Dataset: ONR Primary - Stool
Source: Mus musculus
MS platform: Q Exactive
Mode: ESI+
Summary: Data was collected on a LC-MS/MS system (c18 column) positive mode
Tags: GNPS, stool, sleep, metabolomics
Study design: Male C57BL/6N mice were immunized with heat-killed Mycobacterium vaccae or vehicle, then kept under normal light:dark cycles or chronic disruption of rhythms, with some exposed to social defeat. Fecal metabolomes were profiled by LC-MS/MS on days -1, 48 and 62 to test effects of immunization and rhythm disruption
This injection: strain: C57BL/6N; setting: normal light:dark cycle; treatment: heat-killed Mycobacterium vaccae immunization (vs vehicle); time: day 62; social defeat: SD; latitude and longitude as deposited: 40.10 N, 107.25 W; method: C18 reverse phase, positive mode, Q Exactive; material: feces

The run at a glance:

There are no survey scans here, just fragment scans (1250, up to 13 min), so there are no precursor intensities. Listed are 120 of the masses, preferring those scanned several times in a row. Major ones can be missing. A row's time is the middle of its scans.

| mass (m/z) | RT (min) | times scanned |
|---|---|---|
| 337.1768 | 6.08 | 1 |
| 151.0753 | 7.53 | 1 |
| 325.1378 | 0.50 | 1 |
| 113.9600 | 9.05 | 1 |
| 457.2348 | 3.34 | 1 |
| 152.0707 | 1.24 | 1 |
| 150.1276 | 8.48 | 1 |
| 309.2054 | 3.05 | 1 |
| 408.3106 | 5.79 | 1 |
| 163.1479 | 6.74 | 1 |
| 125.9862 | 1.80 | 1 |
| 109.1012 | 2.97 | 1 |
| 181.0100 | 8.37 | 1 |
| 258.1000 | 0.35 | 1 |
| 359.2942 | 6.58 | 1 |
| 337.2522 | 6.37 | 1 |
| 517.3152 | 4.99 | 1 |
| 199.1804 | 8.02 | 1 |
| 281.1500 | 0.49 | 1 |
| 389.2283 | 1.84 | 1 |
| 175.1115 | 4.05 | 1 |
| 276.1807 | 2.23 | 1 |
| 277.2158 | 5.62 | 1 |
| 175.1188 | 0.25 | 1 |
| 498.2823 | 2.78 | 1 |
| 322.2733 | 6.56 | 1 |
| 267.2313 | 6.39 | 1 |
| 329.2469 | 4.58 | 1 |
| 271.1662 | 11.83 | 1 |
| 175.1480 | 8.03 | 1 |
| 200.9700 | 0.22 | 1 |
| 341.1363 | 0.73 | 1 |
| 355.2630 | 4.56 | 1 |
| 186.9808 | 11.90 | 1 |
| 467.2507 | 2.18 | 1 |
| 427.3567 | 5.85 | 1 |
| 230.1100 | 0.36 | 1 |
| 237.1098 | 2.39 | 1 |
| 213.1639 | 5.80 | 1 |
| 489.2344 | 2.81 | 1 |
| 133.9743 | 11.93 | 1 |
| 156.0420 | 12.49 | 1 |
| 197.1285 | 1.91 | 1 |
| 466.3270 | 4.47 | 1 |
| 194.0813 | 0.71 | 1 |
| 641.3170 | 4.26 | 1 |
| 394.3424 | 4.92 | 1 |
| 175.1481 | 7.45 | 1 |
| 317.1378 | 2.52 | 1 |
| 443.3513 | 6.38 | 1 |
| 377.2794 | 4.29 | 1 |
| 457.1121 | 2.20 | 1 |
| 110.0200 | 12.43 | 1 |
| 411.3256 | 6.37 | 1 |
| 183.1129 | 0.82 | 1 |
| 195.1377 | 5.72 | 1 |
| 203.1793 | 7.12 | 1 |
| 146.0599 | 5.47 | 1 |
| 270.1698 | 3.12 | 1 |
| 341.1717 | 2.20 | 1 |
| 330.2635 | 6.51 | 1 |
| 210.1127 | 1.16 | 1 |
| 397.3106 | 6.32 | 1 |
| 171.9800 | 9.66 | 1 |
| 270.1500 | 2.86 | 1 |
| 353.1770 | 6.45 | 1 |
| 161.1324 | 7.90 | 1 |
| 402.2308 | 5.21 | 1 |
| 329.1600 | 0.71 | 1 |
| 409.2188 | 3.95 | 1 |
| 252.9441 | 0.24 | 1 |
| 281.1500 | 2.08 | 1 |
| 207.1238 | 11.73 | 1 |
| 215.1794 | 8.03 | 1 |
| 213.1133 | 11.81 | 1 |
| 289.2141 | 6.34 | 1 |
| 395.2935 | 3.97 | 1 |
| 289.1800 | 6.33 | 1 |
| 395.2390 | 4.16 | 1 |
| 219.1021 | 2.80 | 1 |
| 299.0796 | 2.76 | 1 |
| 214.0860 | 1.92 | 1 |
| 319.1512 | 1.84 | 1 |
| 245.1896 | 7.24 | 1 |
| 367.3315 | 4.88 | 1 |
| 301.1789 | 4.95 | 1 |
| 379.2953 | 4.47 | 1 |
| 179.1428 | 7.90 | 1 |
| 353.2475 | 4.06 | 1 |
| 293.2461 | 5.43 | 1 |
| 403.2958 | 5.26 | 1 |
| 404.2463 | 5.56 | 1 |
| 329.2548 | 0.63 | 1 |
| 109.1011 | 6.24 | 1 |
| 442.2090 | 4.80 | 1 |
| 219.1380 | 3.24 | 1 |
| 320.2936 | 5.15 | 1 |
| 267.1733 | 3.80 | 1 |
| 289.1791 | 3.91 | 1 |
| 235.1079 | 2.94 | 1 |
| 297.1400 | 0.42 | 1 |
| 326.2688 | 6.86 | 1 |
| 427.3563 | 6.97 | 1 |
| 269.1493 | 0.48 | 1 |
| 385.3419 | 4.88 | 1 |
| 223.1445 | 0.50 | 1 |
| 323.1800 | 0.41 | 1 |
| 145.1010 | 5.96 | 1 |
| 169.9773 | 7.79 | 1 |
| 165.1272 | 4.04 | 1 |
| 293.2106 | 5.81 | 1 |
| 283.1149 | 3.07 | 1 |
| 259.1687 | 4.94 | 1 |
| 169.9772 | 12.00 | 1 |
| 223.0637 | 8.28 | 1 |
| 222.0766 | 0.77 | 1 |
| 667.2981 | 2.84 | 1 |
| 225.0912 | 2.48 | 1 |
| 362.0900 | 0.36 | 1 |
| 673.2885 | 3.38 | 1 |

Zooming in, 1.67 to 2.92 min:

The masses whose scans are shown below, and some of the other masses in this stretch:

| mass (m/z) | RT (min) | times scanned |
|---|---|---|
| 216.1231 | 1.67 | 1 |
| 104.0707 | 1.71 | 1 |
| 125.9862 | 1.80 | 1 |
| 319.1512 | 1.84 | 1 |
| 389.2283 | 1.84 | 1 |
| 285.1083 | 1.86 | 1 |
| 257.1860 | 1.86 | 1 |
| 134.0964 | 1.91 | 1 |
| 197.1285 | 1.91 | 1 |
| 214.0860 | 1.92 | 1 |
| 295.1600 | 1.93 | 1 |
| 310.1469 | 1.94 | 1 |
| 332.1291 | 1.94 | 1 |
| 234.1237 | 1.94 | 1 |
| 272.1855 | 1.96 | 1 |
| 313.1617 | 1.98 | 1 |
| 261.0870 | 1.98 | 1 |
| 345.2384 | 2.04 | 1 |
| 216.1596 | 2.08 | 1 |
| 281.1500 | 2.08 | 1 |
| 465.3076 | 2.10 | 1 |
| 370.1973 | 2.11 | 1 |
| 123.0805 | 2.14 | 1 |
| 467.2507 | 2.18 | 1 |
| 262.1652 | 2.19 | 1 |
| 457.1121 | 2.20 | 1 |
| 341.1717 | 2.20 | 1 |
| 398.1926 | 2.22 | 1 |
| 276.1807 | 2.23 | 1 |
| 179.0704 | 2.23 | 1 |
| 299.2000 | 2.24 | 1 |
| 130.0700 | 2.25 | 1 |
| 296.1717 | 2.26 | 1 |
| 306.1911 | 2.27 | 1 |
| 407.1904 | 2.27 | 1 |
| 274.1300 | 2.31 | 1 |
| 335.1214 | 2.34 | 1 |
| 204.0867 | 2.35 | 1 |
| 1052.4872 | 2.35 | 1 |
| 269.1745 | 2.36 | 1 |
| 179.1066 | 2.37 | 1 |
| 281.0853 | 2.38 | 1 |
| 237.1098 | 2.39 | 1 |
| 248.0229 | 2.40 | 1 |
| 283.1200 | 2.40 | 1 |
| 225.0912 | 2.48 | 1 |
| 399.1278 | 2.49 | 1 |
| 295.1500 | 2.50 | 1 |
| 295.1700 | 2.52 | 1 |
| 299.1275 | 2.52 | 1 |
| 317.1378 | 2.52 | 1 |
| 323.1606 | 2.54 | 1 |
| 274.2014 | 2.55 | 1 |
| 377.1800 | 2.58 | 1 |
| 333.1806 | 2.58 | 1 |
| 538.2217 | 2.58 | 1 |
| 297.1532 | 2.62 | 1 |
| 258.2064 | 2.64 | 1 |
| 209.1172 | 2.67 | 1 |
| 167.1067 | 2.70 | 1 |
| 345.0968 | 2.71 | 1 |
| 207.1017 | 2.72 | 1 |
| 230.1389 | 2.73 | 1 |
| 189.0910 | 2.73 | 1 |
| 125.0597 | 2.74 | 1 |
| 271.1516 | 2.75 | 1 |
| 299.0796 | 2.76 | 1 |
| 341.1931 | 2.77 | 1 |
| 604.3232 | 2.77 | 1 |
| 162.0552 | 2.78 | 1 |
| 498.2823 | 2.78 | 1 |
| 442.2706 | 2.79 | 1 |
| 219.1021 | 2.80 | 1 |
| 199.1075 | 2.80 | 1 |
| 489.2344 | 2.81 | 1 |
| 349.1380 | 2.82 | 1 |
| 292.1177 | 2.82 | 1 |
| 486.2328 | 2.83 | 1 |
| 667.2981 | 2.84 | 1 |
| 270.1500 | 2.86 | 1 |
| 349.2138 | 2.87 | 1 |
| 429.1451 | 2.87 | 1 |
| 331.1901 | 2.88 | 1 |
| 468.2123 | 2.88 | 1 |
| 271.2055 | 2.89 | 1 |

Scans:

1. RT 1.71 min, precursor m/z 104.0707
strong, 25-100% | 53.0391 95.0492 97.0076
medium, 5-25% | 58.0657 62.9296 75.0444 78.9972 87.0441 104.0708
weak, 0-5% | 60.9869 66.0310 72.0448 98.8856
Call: Likely formula C4H9NO2 ([M+H]+, ion C4H10NO2+). Some main peaks are unassigned, so the spectrum may be mixed.

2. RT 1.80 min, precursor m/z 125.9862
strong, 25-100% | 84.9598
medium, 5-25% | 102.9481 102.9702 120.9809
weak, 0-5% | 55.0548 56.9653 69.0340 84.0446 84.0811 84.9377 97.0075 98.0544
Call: Reads as calcium adduct ion (CaC3H4NO2+). Estimated probability 0.65.

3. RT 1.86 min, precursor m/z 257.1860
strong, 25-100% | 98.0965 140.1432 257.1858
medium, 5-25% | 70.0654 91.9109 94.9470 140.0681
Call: Likely formula C13H24N2O3 ([M+H]+, ion C13H25N2O3+). Estimated probability 0.88. Class: Carboxylic acids and derivatives. This scan alone may not settle the call.
Peak formulas, by exact mass:
70.0654 = C4H8N+ loss of C9H17NO3
98.0965 = C6H12N+ loss of C7H13NO3
140.1432 = C9H18N+ loss of C4H7NO3
257.1858 = precursor

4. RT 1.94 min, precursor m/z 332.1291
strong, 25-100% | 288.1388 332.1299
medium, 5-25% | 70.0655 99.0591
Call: Ion formula probably C16H23NNaO3S+. Another ion of the same compound would help confirm this. Estimated probability 0.73.
Peak formulas, by exact mass:
70.0655 = C4H8N+
288.1388 = C15H23NNaOS+ loss of CO2
332.1299 = precursor

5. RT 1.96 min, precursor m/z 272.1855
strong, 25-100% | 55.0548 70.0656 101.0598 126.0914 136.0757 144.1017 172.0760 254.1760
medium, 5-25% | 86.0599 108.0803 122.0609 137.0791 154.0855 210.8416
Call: Ion formula probably C14H26NO4+. Estimated probability 0.86.
Possible structures for C14H25NO4 [M+H]+ (probability):
CC(C)(CCO)CNC(=O)C1CCCCC1C(=O)O: 0.10
not listed: 0.90
Peak formulas, by exact mass:
55.0548 = C4H7+
70.0656 = C4H8N+
86.0599 = C4H8NO+ loss of C10H18O3
101.0598 = C5H9O2+ loss of C9H17NO2
108.0803 = C7H10N+ loss of C7H16O4
122.0609 = C7H8NO+
126.0914 = C7H12NO+ loss of C7H14O3
136.0757 = C8H10NO+
144.1017 = C7H14NO2+ loss of C7H12O2
154.0855 = C8H12NO2+ loss of C6H14O2
254.1760 = C14H24NO3+ loss of H2O

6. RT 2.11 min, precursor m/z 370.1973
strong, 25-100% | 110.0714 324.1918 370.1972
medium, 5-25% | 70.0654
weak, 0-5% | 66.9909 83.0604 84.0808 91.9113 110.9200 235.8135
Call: Likely formula C17H27N3O6 ([M+H]+, ion C17H28N3O6+). Estimated probability 0.86. Class: Carboxylic acids and derivatives.
Possible structures for C17H27N3O6 [M+H]+ (probability):
O=C(O)CCCCCCCCC(O)C(=O)NC(Cc1cnc[nH]1)C(=O)O (in silico): 0.09
O=C(O)CCCCCCCC(O)CC(=O)NC(Cc1cnc[nH]1)C(=O)O (in silico): 0.05
not listed: 0.86
Peak formulas, by exact mass:
70.0654 = C4H8N+
83.0604 = C4H7N2+
84.0808 = C5H10N+
110.0714 = C5H8N3+
324.1918 = C16H26N3O4+ loss of CH2O2
370.1972 = precursor

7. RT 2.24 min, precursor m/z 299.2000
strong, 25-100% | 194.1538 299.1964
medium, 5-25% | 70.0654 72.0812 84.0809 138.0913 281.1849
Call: By mass alone: 84.0809 C5H10N+, 72.0812 C4H10N+, 70.0654 C4H8N+. No formula scored well. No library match.

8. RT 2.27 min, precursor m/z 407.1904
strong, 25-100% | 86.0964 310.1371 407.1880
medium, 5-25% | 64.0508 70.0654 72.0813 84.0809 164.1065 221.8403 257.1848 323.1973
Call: By mass alone: 86.0964 C5H12N+, 84.0809 C5H10N+, 72.0813 C4H10N+, 70.0654 C4H8N+. No formula scored well. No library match.

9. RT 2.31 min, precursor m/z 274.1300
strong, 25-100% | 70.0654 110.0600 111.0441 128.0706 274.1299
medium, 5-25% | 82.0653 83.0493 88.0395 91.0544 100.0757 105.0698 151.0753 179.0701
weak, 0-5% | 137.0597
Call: By mass alone: 128.0706 C6H10NO2+, 111.0441 C6H7O2+, 110.0600 C6H8NO+, 105.0698 C8H9+, 100.0757 C5H10NO+, 91.0544 C7H7+, 88.0395 C3H6NO2+, 83.0493 C5H7O+, 82.0653 C5H8N+, 70.0654 C4H8N+. No formula scored well. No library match.

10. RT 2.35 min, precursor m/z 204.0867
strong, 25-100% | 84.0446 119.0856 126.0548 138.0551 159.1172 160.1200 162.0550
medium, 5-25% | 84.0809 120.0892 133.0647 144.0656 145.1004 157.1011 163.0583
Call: Ion formula probably C8H14NO5+.

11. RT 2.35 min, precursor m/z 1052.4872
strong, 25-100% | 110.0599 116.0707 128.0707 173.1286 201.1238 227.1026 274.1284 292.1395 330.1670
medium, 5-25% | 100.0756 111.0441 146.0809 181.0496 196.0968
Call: By mass alone: 173.1286 C8H17N2O2+, 146.0809 C6H12NO3+, 128.0707 C6H10NO2+, 116.0707 C5H10NO2+, 111.0441 C6H7O2+, 110.0599 C6H8NO+, 100.0756 C5H10NO+. No formula scored well. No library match.

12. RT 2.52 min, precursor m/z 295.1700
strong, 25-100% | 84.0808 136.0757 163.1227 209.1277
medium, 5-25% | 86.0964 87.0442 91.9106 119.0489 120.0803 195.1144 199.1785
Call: By mass alone: 163.1227 C10H15N2+, 87.0442 C4H7O2+, 86.0964 C5H12N+, 84.0808 C5H10N+. No formula scored well. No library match.

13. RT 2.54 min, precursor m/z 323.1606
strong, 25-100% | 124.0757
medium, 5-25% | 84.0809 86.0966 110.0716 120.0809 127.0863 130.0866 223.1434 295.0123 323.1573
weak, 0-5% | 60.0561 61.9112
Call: Ion formula probably C16H23N2O5+. Another ion of the same compound would help confirm this. Estimated probability 0.60.
Peak formulas, by exact mass:
84.0809 = C5H10N+
86.0966 = C5H12N+
120.0809 = C8H10N+
124.0757 = C7H10NO+ loss of C9H13NO4
127.0863 = C6H11N2O+ loss of C10H12O4
130.0866 = C6H12NO2+ loss of C10H11NO3
223.1434 = C12H19N2O2+ loss of C4H4O3
323.1573 = precursor

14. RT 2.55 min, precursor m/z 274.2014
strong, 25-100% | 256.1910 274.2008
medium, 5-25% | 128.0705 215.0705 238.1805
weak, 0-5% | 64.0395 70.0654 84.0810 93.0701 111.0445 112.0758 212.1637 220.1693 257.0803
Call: Likely formula C14H27NO4 ([M+H]+, ion C14H28NO4+). Estimated probability 0.84.
Peak formulas, by exact mass:
64.0395 = CH6NO2+
70.0654 = C4H8N+
84.0810 = C5H10N+ loss of C9H18O4
93.0701 = C7H9+
111.0445 = C6H7O2+
112.0758 = C6H10NO+ loss of C8H18O3
128.0705 = C6H10NO2+ loss of C8H18O2
212.1637 = C12H22NO2+ loss of C2H6O2
220.1693 = C14H22NO+ loss of 3 H2O
238.1805 = C14H24NO2+ loss of 2 H2O
256.1910 = C14H26NO3+ loss of H2O
274.2008 = precursor

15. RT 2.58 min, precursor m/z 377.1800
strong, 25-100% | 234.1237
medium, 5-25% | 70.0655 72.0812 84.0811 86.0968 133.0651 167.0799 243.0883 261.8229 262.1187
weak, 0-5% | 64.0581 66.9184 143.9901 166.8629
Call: [M+H]+ of C18H24N4O5; a weak lead is Asn-Phe-Pro, NC(=O)CC(N)C(=O)NC(Cc1ccccc1)C(=O)N1CCCC1C(=O)O or something close to it. Estimated probability 0.51.
Possible structures for C18H24N4O5 [M+H]+ (probability):
Asn-Phe-Pro, NC(=O)CC(N)C(=O)NC(Cc1ccccc1)C(=O)N1CCCC1C(=O)O: 0.41
Phe-Asn-Pro, NC(=O)CC(NC(=O)C(N)Cc1ccccc1)C(=O)N1CCCC1C(=O)O: 0.11
NCC(=O)NCC(=O)NC(Cc1ccccc1)C(=O)N1CCCC1C(=O)O: 0.07
not listed: 0.41
Peak formulas, by exact mass:
70.0655 = C4H8N+
72.0812 = C4H10N+
84.0811 = C5H10N+
86.0968 = C5H12N+
133.0651 = C9H9O+
234.1237 = C12H16N3O2+ loss of C6H9NO3
243.0883 = C12H11N4O2+ loss of C6H14O3
262.1187 = C13H16N3O3+ loss of C5H9NO2

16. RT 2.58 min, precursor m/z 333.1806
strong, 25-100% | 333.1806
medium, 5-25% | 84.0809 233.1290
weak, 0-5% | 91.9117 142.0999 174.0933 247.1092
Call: Likely formula C18H24N2O4 ([M+H]+, ion C18H25N2O4+). Estimated probability 0.77.
Peak formulas, by exact mass:
84.0809 = C5H10N+
233.1290 = C13H17N2O2+ loss of C5H8O2
333.1806 = precursor

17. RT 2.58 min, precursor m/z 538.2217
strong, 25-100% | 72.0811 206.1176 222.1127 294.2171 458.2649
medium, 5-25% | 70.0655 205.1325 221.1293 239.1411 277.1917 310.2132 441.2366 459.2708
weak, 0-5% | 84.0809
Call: Likely formula C25H35N3O8S ([M+H]+, ion C25H36N3O8S+). Estimated probability 0.80.
Peak formulas, by exact mass:
70.0655 = C4H8N+
72.0811 = C4H10N+
84.0809 = C5H10N+
206.1176 = C12H16NO2+
221.1293 = C12H17N2O2+
222.1127 = C12H16NO3+
277.1917 = C16H25N2O2+
294.2171 = C16H28N3O2+
310.2132 = C16H28N3O3+
441.2366 = C25H33N2O5+ loss of H3NO3S
458.2649 = C25H36N3O5+ loss of SO3

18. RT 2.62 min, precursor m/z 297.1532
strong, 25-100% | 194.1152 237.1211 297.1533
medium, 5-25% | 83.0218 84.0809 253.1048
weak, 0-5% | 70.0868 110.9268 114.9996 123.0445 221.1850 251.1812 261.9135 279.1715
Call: Ion formula probably C11H22N4NaO4+. This scan alone may not settle the call. Estimated probability 0.70.
Peak formulas, by exact mass:
84.0809 = C5H10N+
123.0445 = C7H7O2+
194.1152 = C9H17NNaO2+ loss of C2H5N3O2
237.1211 = C10H18N2NaO3+ loss of CH4N2O
297.1533 = precursor

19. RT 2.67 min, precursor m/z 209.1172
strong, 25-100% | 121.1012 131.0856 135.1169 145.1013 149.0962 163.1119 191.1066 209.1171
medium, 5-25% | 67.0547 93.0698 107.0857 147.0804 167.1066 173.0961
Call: [M+H-H2O]+ of C12H18O4; a weak lead is 12-hydroxyjasmonic acid, O=C(O)CC1CCC(=O)C1CC=CCCO or something close to it. Estimated probability 0.63.
Possible structures for C12H18O4 [M+H-H2O]+ (probability):
12-hydroxyjasmonic acid, O=C(O)CC1CCC(=O)C1CC=CCCO: 0.22
4'-hydroxyjasmonic acid, CC(O)C=CCC1C(=O)CCC1CC(=O)O: 0.06
not listed: 0.72
Peak formulas, by exact mass:
67.0547 = C5H7+ loss of C7H10O3
93.0698 = C7H9+ loss of C5H8O3
107.0857 = C8H11+ loss of C4H6O3
121.1012 = C9H13+ loss of C3H4O3
131.0856 = C10H11+ loss of C2H6O3
135.1169 = C10H15+ loss of C2H2O3
145.1013 = C11H13+ loss of CH2O2 + H2O
147.0804 = C10H11O+ loss of C2H6O2
149.0962 = C10H13O+ loss of C2H4O2
163.1119 = C11H15O+ loss of CH2O2
167.1066 = C10H15O2+ loss of C2H2O
173.0961 = C12H13O+ loss of 2 H2O
191.1066 = C12H15O2+ loss of H2O
209.1171 = precursor

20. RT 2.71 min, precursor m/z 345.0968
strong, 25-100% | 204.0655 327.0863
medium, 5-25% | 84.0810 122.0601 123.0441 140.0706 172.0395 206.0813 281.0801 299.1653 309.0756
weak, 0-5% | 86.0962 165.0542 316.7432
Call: The ion is C18H17O7+. This scan alone may not settle the call. Some main peaks are unassigned, so the spectrum may be mixed.

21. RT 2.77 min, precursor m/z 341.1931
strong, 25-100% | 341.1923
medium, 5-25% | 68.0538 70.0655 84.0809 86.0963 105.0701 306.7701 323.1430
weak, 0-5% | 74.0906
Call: By mass alone: 105.0701 C8H9+, 86.0963 C5H12N+, 84.0809 C5H10N+, 70.0655 C4H8N+. No formula scored well. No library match.

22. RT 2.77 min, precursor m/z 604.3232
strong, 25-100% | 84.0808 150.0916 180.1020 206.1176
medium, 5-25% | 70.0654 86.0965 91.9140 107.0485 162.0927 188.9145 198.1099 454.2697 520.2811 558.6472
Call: By mass alone: 150.0916 C9H12NO+, 86.0965 C5H12N+, 84.0808 C5H10N+, 70.0654 C4H8N+. No formula scored well. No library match.

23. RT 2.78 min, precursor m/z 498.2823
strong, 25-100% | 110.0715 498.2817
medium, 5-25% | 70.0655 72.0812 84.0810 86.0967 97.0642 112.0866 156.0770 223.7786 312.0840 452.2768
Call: Precursor loses CH2O2 to 452.2768. By mass alone: 112.0866 C5H10N3+, 110.0715 C5H8N3+, 86.0967 C5H12N+, 84.0810 C5H10N+, 72.0812 C4H10N+, 70.0655 C4H8N+. No formula scored well. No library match.

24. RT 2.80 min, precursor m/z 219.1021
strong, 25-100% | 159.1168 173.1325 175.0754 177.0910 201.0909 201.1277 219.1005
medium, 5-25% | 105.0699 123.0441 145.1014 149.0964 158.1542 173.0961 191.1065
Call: Ion formula probably C13H15O3+. Estimated probability 0.72.
Peak formulas, by exact mass:
105.0699 = C8H9+ loss of C5H6O3
123.0441 = C7H7O2+ loss of C6H8O
145.1014 = C11H13+ loss of C2H2O3
149.0964 = C10H13O+ loss of C3H2O2
173.0961 = C12H13O+ loss of CH2O2
175.0754 = C11H11O2+ loss of C2H4O
177.0910 = C11H13O2+ loss of C2H2O
191.1065 = C12H15O2+ loss of CO
201.0909 = C13H13O2+ loss of H2O
219.1005 = precursor

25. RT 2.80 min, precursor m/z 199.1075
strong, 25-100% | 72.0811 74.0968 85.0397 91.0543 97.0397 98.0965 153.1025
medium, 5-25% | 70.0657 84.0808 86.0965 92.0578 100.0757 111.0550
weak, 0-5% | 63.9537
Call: Likely formula C9H14N2O3 ([M+H]+, ion C9H15N2O3+). Estimated probability 0.80. Class: Carboxylic acids and derivatives.
Peak formulas, by exact mass:
70.0657 = C4H8N+ loss of C5H7NO3
72.0811 = C4H10N+ loss of C5H5NO3
74.0968 = C4H12N+ loss of C5H3NO3
84.0808 = C5H10N+ loss of C4H5NO3
85.0397 = C3H5N2O+ loss of C6H10O2
86.0965 = C5H12N+ loss of C4H3NO3
91.0543 = C7H7+ loss of C2H8N2O3
97.0397 = C4H5N2O+ loss of C5H10O2
98.0965 = C6H12N+ loss of C3H3NO3
100.0757 = C5H10NO+ loss of C4H5NO2
111.0550 = C5H7N2O+ loss of C4H8O2
153.1025 = C8H13N2O+ loss of CH2O2

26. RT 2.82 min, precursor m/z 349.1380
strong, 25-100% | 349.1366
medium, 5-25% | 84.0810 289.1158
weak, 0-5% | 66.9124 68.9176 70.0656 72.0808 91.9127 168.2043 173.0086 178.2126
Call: By mass alone: 173.0086 C6H5O6+, 84.0810 C5H10N+, 72.0808 C4H10N+, 70.0656 C4H8N+. No formula scored well. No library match.

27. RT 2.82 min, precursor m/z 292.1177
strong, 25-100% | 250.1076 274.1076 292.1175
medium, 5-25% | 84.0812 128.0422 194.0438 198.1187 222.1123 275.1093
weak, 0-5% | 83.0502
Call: The ion is C15H18NO5+. Estimated probability 0.98.
Peak formulas, by exact mass:
84.0812 = C5H10N+
194.0438 = C9H8NO4+ loss of C6H10O
222.1123 = C12H16NO3+ loss of C3H2O2
250.1076 = C13H16NO4+ loss of C2H2O
274.1076 = C15H16NO4+ loss of H2O
292.1175 = precursor

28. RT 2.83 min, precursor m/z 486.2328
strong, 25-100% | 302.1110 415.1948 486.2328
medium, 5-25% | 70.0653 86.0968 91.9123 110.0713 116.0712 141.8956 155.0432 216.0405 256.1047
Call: By mass alone: 116.0712 C5H10NO2+, 110.0713 C5H8N3+, 86.0968 C5H12N+, 70.0653 C4H8N+. No formula scored well. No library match.

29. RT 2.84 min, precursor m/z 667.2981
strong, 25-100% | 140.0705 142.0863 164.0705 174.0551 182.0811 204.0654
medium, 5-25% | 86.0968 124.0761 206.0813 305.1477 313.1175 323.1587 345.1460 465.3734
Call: By mass alone: 142.0863 C7H12NO2+, 140.0705 C7H10NO2+, 124.0761 C7H10NO+, 86.0968 C5H12N+. No formula scored well. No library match.

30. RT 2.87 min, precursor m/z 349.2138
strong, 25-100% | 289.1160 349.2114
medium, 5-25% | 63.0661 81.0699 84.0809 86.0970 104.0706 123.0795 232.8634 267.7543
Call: By mass alone: 104.0706 C4H10NO2+, 86.0970 C5H12N+, 84.0809 C5H10N+, 81.0699 C6H9+. No formula scored well. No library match.

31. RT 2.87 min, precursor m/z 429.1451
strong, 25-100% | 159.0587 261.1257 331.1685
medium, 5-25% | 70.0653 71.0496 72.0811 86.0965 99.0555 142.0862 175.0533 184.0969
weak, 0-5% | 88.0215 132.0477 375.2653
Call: Likely formula C15H29N2O8PS ([M+H]+, ion C15H30N2O8PS+). Estimated probability 0.94. Class: Carboxylic acids and derivatives.
Possible structures for C15H29N2O8PS [M+H]+ (probability):
butanoyl-4'-phosphopantetheine, CCCC(=O)SCCNC(=O)CCNC(=O)C(O)C(C)(C)COP(=O)(O)O: 0.48
not listed: 0.52
Peak formulas, by exact mass:
70.0653 = C4H8N+
71.0496 = C4H7O+
72.0811 = C4H10N+
86.0965 = C5H12N+
88.0215 = C3H6NS+
99.0555 = C4H7N2O+
132.0477 = C5H10NOS+
142.0862 = C7H12NO2+
159.0587 = C6H11N2OS+
184.0969 = C9H14NO3+
331.1685 = C15H27N2O4S+ loss of H3PO4

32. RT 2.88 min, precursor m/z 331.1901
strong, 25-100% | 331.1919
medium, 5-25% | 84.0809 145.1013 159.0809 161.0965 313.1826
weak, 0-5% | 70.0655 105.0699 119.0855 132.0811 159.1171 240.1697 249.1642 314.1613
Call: By mass alone: 159.1171 C12H15+, 145.1013 C11H13+, 132.0811 C9H10N+, 119.0855 C9H11+, 105.0699 C8H9+, 84.0809 C5H10N+, 70.0655 C4H8N+. No formula scored well. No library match.

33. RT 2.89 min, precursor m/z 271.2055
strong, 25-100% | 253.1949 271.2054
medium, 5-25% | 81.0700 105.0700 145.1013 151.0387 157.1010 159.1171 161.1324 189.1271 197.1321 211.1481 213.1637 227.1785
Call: The ion is C19H27O+. Estimated probability 1.00. Class: Steroids and steroid derivatives.
Peak formulas, by exact mass:
81.0700 = C6H9+ loss of C13H18O
105.0700 = C8H9+ loss of C11H18O
145.1013 = C11H13+ loss of C8H14O
157.1010 = C12H13+ loss of C7H14O
159.1171 = C12H15+ loss of C7H12O
161.1324 = C12H17+ loss of C7H10O
189.1271 = C13H17O+ loss of C6H10
197.1321 = C15H17+ loss of C4H10O
211.1481 = C16H19+ loss of C3H8O
213.1637 = C16H21+ loss of C3H6O
227.1785 = C17H23+ loss of C2H4O
253.1949 = C19H25+ loss of H2O
271.2054 = precursor

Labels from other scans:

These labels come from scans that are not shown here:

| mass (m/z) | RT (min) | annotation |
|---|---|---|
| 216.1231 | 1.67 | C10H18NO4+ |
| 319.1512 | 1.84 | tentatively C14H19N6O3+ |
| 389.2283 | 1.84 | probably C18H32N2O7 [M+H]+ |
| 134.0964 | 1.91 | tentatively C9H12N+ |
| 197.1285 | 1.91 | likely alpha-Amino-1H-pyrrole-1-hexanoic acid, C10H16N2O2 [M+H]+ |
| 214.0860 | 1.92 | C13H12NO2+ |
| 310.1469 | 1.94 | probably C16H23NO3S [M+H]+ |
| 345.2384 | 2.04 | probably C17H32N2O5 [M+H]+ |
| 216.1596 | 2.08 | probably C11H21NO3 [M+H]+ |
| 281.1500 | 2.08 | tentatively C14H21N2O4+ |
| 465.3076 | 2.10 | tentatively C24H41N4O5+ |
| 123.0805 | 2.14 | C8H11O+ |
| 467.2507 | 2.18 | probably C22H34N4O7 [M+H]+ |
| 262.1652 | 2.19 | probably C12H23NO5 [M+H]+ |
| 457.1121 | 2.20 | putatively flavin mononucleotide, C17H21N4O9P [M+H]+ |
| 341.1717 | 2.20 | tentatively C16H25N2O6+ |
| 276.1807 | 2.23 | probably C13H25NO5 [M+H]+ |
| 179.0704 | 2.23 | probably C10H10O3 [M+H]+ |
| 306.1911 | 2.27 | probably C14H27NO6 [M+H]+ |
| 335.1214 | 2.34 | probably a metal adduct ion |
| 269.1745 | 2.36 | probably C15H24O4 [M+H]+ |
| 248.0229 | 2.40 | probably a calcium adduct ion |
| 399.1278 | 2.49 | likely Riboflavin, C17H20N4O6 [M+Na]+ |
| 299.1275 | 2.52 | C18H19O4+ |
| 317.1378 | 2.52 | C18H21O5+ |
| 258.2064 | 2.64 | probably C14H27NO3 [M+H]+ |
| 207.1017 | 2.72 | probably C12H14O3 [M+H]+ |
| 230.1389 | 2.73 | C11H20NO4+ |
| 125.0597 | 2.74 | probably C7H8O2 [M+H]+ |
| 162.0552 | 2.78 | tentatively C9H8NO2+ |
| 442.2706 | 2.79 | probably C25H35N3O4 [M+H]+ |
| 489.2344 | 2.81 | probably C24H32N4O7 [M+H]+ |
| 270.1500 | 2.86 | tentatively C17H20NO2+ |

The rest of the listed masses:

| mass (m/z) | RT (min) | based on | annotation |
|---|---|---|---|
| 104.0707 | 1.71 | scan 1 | probably C4H9NO2 [M+H]+ (the spectrum may be mixed) |
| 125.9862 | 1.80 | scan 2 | probably a calcium adduct ion |
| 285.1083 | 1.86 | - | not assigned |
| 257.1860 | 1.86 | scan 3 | probably C13H24N2O3 [M+H]+ |
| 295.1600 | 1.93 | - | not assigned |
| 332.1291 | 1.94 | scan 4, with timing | probably [M+Na]+ of the molecule that gives 310.1469 (C16H23NO3S) |
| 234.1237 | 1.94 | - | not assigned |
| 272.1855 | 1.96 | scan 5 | tentatively C14H26NO4+ |
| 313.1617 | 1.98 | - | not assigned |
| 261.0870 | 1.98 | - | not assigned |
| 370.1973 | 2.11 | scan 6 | probably C17H27N3O6 [M+H]+ |
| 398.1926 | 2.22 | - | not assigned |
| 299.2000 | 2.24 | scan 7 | not assigned |
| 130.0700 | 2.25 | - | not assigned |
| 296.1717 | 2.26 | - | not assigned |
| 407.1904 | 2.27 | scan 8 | not assigned |
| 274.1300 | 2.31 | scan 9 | not assigned |
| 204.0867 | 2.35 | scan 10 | tentatively C8H14NO5+ |
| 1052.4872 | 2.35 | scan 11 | not assigned |
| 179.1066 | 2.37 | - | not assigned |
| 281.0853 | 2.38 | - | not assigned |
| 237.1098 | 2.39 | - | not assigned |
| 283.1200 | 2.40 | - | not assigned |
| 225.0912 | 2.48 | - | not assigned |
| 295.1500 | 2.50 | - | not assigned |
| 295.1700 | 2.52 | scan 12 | not assigned |
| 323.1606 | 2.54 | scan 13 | tentatively C16H23N2O5+ |
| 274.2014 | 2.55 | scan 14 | probably C14H27NO4 [M+H]+ |
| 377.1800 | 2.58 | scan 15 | tentatively Asn-Phe-Pro or an isomer, C18H24N4O5 [M+H]+ |
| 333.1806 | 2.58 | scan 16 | probably C18H24N2O4 [M+H]+ |
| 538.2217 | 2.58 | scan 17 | probably C25H35N3O8S [M+H]+ |
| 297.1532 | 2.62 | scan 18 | tentatively C11H22N4NaO4+ |
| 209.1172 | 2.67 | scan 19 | tentatively 12-hydroxyjasmonic acid or an isomer, C12H18O4 [M+H-H2O]+ |
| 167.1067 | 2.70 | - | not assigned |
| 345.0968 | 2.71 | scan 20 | probably C18H17O7+ (the spectrum may be mixed) |
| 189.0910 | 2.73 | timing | probably [M+H-H2O]+ of the molecule that gives 207.1017 (C12H14O3) |
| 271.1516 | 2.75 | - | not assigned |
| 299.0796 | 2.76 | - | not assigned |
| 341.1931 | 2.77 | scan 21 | not assigned |
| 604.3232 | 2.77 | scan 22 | not assigned |
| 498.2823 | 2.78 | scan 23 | not assigned |
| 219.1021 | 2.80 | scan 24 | tentatively C13H15O3+ |
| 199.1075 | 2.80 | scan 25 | probably C9H14N2O3 [M+H]+ |
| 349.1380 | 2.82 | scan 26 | not assigned |
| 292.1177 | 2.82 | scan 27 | C15H18NO5+ |
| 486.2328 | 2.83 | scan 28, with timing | probably [M+2Na-H]+ of the molecule that gives 442.2706 (C25H35N3O4) |
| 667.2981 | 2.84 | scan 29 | not assigned |
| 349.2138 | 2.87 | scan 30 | not assigned |
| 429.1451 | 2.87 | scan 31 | probably C15H29N2O8PS [M+H]+ |
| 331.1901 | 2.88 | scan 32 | not assigned |
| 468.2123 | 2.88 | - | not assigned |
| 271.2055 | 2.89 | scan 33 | C19H27O+ |

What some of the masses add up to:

- At 1.94 min, 2 masses probably come from one molecule, C16H23NO3S: 310.1469 [M+H]+ and 332.1291 [M+Na]+.
- At 2.72 min, 2 masses probably come from one molecule, C12H14O3: 207.1017 [M+H]+ and 189.0910 [M+H-H2O]+.
- At 2.79 min, 2 masses probably come from one molecule, C25H35N3O4: 442.2706 [M+H]+ and 486.2328 [M+2Na-H]+.